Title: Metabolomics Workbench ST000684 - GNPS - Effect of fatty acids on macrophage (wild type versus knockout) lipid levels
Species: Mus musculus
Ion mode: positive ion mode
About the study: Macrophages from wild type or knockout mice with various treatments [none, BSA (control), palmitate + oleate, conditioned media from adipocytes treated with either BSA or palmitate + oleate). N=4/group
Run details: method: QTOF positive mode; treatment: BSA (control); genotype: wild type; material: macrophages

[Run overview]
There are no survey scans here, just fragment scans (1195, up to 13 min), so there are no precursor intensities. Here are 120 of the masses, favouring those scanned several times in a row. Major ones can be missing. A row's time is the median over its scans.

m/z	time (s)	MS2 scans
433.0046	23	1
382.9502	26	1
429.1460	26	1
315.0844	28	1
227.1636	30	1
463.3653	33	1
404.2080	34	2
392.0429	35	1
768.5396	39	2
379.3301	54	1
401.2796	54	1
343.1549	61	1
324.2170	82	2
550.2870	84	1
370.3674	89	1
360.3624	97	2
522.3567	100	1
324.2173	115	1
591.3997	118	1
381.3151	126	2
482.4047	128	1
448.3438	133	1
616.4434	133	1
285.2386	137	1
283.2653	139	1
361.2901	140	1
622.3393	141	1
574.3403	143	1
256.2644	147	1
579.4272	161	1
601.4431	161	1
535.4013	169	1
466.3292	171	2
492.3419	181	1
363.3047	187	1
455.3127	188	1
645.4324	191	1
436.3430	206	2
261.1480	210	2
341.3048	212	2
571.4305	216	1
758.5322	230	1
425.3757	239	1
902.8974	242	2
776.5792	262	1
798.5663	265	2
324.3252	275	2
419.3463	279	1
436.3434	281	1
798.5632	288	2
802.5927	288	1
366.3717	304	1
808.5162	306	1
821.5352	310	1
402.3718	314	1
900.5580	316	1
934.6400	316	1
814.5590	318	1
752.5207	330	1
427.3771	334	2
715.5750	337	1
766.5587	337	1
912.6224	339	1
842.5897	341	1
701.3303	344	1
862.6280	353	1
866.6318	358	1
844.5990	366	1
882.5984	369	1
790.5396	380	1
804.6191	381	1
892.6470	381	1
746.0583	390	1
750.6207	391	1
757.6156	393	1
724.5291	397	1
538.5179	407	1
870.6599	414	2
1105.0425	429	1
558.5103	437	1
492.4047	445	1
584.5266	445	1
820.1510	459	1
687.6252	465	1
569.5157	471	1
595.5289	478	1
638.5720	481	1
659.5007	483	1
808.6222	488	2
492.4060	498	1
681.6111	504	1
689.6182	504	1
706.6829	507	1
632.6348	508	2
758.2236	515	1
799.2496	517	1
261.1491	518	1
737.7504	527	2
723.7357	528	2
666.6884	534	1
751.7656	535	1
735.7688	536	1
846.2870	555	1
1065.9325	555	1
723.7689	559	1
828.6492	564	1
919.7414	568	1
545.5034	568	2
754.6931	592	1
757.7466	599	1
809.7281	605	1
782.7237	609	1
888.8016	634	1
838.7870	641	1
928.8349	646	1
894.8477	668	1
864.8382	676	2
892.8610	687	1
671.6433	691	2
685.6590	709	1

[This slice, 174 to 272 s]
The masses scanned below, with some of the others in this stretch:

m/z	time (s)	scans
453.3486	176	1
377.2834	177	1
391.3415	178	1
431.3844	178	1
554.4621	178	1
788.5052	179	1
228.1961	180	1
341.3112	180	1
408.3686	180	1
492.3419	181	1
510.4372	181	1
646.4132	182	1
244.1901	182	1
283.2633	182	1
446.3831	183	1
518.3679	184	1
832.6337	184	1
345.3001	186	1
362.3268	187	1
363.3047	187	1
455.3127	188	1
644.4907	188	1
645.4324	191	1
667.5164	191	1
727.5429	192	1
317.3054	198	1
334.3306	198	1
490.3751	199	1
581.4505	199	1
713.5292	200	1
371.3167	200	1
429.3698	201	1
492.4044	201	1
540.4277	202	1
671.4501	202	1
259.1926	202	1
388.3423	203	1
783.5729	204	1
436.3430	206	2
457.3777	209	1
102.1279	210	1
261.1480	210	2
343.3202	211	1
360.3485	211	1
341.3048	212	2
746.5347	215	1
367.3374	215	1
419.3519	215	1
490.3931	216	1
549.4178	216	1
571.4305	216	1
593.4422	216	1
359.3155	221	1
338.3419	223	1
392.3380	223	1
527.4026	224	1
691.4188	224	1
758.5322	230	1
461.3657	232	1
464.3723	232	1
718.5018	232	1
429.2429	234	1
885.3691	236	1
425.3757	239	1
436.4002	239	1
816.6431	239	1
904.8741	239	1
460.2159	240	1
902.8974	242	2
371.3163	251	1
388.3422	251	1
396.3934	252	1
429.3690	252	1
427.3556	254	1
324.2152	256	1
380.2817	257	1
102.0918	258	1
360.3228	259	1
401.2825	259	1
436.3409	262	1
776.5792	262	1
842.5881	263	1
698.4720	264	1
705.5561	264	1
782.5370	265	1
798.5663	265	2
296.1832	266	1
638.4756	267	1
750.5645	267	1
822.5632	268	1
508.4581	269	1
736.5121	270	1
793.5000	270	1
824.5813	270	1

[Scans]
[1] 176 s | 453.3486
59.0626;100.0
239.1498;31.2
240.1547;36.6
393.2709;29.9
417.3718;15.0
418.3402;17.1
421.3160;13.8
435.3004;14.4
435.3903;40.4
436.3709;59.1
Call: Neutral losses: HCl to 417.3718.

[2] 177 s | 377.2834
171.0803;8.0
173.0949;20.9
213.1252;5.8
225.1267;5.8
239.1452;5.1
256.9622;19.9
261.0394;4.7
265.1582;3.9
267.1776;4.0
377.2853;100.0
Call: No annotation.

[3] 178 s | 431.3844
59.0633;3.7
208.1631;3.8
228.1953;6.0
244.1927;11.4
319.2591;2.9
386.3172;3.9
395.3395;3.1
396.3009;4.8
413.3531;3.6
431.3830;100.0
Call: Not annotated.

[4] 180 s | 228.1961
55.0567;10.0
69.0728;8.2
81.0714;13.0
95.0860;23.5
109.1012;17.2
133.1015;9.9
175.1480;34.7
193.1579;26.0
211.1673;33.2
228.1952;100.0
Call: The ion is C13H26NO2+.
Peaks:
  95.0860: C7H11+ (C6H15NO2 lost)
  109.1012: C8H13+ (C5H13NO2 lost)
  133.1015: C10H13+
  175.1480: C13H19+ (2 H2O + NH3 lost)
  193.1579: C13H21O+ (H2O + NH3 lost)
  228.1952: precursor

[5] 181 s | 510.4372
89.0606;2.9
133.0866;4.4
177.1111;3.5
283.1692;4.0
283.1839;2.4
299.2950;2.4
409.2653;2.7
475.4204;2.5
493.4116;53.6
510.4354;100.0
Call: Likely formula C27H56O7 ([M+NH4]+, ion C27H60NO7+). Class: Organooxygen compounds.
Structure candidates for C27H56O7 [M+NH4]+, most likely first:
  0.51 CCCCCCCCCCCCCCCOCCOCCOCCOCCOCCOCCO
  0.49 none of these
Peaks:
  493.4116: C27H57O7+ (NH3 lost)
  510.4354: precursor

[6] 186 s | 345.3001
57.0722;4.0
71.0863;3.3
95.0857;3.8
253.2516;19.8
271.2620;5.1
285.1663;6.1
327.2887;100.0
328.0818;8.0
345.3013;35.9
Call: The ion is C20H41O4+.
Peaks:
  253.2516: C17H33O+ (C3H8O3 lost)
  271.2620: C17H35O2+ (C3H6O2 lost)
  327.2887: C20H39O3+ (H2O lost)
  345.3013: precursor

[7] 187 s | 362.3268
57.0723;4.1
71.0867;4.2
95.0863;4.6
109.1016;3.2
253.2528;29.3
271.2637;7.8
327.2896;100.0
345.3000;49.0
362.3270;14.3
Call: Probably MG 17:0, C20H40O4, as [M+NH4]+.
Peaks:
  71.0867: C5H11+
  95.0863: C7H11+
  253.2528: C17H33O+
  271.2637: C17H35O2+ (C3H9NO2 lost)
  327.2896: C20H39O3+ (H2O + NH3 lost)
  345.3000: C20H41O4+ (NH3 lost)
  362.3270: precursor

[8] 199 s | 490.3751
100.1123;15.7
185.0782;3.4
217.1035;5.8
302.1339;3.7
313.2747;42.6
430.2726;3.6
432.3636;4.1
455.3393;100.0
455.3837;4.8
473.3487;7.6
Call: Neutral losses: H2O + NH3 to 455.3393. Fragments with one fitting formula: 100.1123 C6H14N+.

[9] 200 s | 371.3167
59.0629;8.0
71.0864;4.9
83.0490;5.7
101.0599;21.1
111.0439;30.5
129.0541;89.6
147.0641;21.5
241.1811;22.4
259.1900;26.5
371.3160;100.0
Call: The ion is C22H43O4+.
Peaks:
  71.0864: C5H11+
  83.0490: C5H7O+
  101.0599: C5H9O2+
  111.0439: C6H7O2+
  129.0541: C6H9O3+
  147.0641: C6H11O4+
  241.1811: C14H25O3+ (C8H18O lost)
  259.1900: C14H27O4+ (C8H16 lost)
  371.3160: precursor

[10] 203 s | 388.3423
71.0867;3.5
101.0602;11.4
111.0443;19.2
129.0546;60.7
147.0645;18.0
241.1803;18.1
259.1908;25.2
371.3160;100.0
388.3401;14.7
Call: The ion is C22H46NO4+. Class: Fatty Acyls.
Peaks:
  101.0602: C5H9O2+
  111.0443: C6H7O2+
  129.0546: C6H9O3+
  147.0645: C6H11O4+
  259.1908: C14H27O4+ (C8H19N lost)
  371.3160: C22H43O4+ (NH3 lost)
  388.3401: precursor

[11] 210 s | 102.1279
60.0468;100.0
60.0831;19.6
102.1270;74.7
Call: Best ion formula, uncertain: C6H16N+.

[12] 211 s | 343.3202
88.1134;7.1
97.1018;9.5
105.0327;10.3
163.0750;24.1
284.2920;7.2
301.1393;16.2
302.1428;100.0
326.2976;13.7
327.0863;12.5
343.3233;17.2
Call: The ion is C21H43O3+. Much of the strong signal is not assigned to this ion.

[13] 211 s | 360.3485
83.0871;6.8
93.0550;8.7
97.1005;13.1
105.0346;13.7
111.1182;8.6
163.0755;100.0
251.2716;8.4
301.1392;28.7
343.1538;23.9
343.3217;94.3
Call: The ion is C21H46NO3+.

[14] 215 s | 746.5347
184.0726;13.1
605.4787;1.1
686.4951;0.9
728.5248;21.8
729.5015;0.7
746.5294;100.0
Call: Tentatively the lipid PC 32:2;O (C40H76NO9P, [M+H]+).
Peaks:
  184.0726: C5H15NO4P+
  605.4787: C37H65O6+
  728.5248: C40H75NO8P+ (H2O lost)
  746.5294: precursor

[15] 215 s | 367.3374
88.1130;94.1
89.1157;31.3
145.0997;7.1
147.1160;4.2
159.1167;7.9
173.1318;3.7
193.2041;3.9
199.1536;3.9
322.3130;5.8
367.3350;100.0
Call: Fragments with one fitting formula: 159.1167 C12H15+, 88.1130 C5H14N+.

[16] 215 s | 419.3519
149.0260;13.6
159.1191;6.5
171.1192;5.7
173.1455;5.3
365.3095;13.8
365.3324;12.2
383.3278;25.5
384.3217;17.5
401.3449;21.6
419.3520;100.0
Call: Likely formula C27H46O3 ([M+H]+, ion C27H47O3+).

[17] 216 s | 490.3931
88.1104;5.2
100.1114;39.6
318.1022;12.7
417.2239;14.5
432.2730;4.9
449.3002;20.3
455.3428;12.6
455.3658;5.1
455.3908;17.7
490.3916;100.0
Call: Best ion formula, uncertain: C30H52NO4+. A better scan would help confirm this.

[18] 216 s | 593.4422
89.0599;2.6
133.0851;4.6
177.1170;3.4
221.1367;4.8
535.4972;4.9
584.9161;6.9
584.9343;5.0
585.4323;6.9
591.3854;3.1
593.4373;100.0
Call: Fragments with one fitting formula: 89.0599 C4H9O2+. Possible markers: 89.0599 (polyethylene glycol unit).

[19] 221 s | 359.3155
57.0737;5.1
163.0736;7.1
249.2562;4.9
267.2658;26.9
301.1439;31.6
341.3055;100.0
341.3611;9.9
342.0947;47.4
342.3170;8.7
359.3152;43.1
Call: The ion is C21H43O4+. A better scan would help confirm this.

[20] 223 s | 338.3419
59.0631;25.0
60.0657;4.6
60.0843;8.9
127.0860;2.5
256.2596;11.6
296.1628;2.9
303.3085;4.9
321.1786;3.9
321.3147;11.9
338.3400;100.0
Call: Best ion formula, uncertain: C22H44NO+. The call may need more than this one scan.

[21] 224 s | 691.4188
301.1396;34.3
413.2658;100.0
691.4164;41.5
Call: Best ion formula, uncertain: C40H60NaO8+.
Peaks:
  301.1396: C16H22NaO4+
  691.4164: precursor

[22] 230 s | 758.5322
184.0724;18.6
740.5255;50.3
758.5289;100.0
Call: Formula candidates: C43H72N3O8+, score 0.31.

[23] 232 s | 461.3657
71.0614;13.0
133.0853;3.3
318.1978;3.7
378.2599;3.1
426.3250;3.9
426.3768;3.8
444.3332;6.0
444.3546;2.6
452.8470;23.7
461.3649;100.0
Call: Fragments with one fitting formula: 71.0614 C3H7N2+.

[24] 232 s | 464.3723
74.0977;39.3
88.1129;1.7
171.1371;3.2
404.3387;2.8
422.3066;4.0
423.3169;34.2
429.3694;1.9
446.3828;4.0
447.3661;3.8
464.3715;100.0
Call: Best ion formula, uncertain: C26H51NNaO4+. Another ion of the same compound would help confirm this.

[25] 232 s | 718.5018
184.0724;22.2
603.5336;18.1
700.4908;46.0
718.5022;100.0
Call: Formula candidates: C43H69NNaO6+, score 0.15. Neutral losses: H2O to 700.4908.

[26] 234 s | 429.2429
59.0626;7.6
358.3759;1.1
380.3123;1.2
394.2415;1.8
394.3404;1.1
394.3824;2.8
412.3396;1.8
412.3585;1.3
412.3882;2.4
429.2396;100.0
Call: Not annotated.

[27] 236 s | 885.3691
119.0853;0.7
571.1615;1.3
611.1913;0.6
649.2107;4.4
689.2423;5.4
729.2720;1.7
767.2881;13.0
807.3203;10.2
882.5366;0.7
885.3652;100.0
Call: Neutral losses: C6H6 to 807.3203. Fragments with one fitting formula: 119.0853 C9H11+.

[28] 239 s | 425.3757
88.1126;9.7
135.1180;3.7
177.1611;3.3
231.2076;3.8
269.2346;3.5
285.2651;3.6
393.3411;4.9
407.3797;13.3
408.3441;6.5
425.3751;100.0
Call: Fragments with one fitting formula: 135.1180 C10H15+, 88.1126 C5H14N+.

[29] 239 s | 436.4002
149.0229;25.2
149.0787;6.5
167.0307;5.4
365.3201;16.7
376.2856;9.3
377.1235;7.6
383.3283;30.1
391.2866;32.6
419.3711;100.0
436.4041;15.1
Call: Best ion formula, uncertain: C24H54NO5+. A better scan would help confirm this.

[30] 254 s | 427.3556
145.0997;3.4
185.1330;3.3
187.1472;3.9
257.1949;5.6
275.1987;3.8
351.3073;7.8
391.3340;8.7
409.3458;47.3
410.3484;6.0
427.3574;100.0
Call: Best ion formula, uncertain: C29H47O2+.
Peaks:
  185.1330: C14H17+
  187.1472: C14H19+
  275.1987: C18H27O2+ (C11H20 lost)
  391.3340: C29H43+ (2 H2O lost)
  409.3458: C29H45O+ (H2O lost)
  427.3574: precursor

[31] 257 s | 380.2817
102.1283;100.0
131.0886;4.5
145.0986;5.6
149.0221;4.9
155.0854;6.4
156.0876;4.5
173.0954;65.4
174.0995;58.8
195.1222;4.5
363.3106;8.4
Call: Fragments with one fitting formula: 155.0854 C12H11+, 102.1283 C6H16N+.

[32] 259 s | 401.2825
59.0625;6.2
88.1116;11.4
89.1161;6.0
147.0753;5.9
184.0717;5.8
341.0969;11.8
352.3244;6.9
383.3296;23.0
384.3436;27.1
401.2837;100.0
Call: Fragments with one fitting formula: 147.0753 C5H11N2O3+, 88.1116 C5H14N+.

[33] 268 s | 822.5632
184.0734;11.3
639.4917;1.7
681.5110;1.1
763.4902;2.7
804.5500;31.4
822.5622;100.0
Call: Probably PC 38:6;O, C46H80NO9P, as [M+H]+.
Peaks:
  184.0734: C5H15NO4P+
  763.4902: C43H72O9P+ (C3H9N lost)
  804.5500: C46H79NO8P+ (H2O lost)
  822.5622: precursor

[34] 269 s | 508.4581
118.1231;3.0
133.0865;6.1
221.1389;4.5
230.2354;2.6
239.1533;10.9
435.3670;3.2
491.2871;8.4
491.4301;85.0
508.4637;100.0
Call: Formula candidates: C32H59N3Na+, score 0.75. The first would be C32H59N3 as [M+Na]+. Neutral losses: NH3 to 491.4301.

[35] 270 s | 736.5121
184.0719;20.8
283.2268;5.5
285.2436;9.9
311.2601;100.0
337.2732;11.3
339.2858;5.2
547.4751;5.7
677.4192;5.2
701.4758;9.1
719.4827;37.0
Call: The ion is C38H75NO10P+.
Peaks:
  283.2268: C17H31O3+
  285.2436: C17H33O3+
  337.2732: C21H37O3+
  547.4751: C35H63O4+
  701.4758: C38H70O9P+ (H2O + NH3 lost)
  719.4827: C38H72O10P+ (NH3 lost)

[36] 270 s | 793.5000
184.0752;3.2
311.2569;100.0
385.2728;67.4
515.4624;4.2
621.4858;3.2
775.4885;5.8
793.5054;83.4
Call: Best ion formula, uncertain: C44H74O10P+.
Peaks:
  311.2569: C19H35O3+
  775.4885: C44H72O9P+ (H2O lost)
  793.5054: precursor

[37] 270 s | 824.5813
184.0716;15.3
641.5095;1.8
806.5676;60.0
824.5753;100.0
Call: Best ion formula, uncertain: C46H83NO9P+.
Peaks:
  806.5676: C46H81NO8P+ (H2O lost)
  824.5753: precursor

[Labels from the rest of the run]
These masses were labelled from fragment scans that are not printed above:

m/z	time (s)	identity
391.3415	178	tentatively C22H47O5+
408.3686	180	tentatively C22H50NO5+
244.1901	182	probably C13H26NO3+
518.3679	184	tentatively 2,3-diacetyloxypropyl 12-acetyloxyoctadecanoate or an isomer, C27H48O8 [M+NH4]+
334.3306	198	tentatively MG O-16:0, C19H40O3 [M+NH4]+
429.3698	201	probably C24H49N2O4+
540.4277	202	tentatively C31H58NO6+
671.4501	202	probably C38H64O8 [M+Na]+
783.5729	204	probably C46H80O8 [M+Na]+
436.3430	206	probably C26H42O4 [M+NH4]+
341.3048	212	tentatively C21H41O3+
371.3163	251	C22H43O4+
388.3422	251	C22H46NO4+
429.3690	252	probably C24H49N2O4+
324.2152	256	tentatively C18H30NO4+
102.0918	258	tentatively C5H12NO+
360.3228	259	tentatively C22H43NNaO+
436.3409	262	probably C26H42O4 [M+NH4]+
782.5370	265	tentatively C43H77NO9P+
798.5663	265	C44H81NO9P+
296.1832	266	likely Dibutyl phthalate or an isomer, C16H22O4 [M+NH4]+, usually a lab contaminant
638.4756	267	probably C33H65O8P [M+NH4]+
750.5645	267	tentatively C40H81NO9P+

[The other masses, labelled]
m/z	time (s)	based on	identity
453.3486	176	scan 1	unknown
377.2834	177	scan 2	unknown
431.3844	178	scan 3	unknown
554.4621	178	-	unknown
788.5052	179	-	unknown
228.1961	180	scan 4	C13H26NO2+
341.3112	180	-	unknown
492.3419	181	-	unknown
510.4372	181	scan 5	probably C27H56O7 [M+NH4]+
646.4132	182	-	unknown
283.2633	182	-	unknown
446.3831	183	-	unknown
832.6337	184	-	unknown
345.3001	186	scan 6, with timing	probably [M+H]+ of the molecule that gives 362.3268 (likely MG 17:0)
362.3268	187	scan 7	likely MG 17:0, C20H40O4 [M+NH4]+
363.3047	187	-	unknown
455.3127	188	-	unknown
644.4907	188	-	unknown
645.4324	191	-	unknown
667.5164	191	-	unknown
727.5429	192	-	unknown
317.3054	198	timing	probably [M+H]+ of the molecule that gives 334.3306 (tentatively MG O-16:0)
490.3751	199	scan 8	unknown
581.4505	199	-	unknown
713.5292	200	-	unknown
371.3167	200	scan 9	C22H43O4+
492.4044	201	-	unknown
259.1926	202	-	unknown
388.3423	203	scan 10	C22H46NO4+
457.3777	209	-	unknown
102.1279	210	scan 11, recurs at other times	tentatively C6H16N+ (perhaps background, or a peak's tail)
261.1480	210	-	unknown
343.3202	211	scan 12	probably C21H43O3+ (the spectrum may be mixed)
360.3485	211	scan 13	probably C21H46NO3+
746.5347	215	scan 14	tentatively PC 32:2;O, C40H76NO9P [M+H]+
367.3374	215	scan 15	unknown
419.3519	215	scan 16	probably C27H46O3 [M+H]+
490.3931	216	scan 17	tentatively C30H52NO4+
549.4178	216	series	likely a PEG-type polymer or detergent, in a series with steps of C2H4O
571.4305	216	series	likely a PEG-type polymer or detergent, in a series with steps of C2H4O
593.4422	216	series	likely a PEG-type polymer or detergent, in a series with steps of C2H4O
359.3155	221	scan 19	probably C21H43O4+
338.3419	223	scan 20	tentatively C22H44NO+
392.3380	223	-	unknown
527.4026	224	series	likely a PEG-type polymer or detergent, in a series with steps of C2H4O
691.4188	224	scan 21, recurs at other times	tentatively C40H60NaO8+ (perhaps background, or a peak's tail)
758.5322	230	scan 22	unknown
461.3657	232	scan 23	unknown
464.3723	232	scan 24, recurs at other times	tentatively C26H51NNaO4+ (perhaps background, or a peak's tail)
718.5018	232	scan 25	unknown
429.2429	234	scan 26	unknown
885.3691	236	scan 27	unknown
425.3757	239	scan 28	unknown
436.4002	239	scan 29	tentatively C24H54NO5+
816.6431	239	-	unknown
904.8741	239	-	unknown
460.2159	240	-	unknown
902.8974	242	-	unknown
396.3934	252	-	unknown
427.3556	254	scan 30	tentatively C29H47O2+
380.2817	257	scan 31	unknown
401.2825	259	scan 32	unknown
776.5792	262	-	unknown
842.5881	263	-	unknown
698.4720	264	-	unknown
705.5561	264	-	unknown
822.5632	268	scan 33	likely PC 38:6;O, C46H80NO9P [M+H]+
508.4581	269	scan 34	unknown
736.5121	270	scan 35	C38H75NO10P+
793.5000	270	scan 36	tentatively C44H74O10P+
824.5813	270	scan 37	tentatively C46H83NO9P+

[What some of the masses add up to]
- At 187 s, 2 masses probably come from one molecule, likely MG 17:0 (C20H40O4): 362.3268 [M+NH4]+ and 345.3001 [M+H]+.
- At 198 s, 2 masses probably come from one molecule, tentatively MG O-16:0 (C19H40O3): 334.3306 [M+NH4]+ and 317.3054 [M+H]+.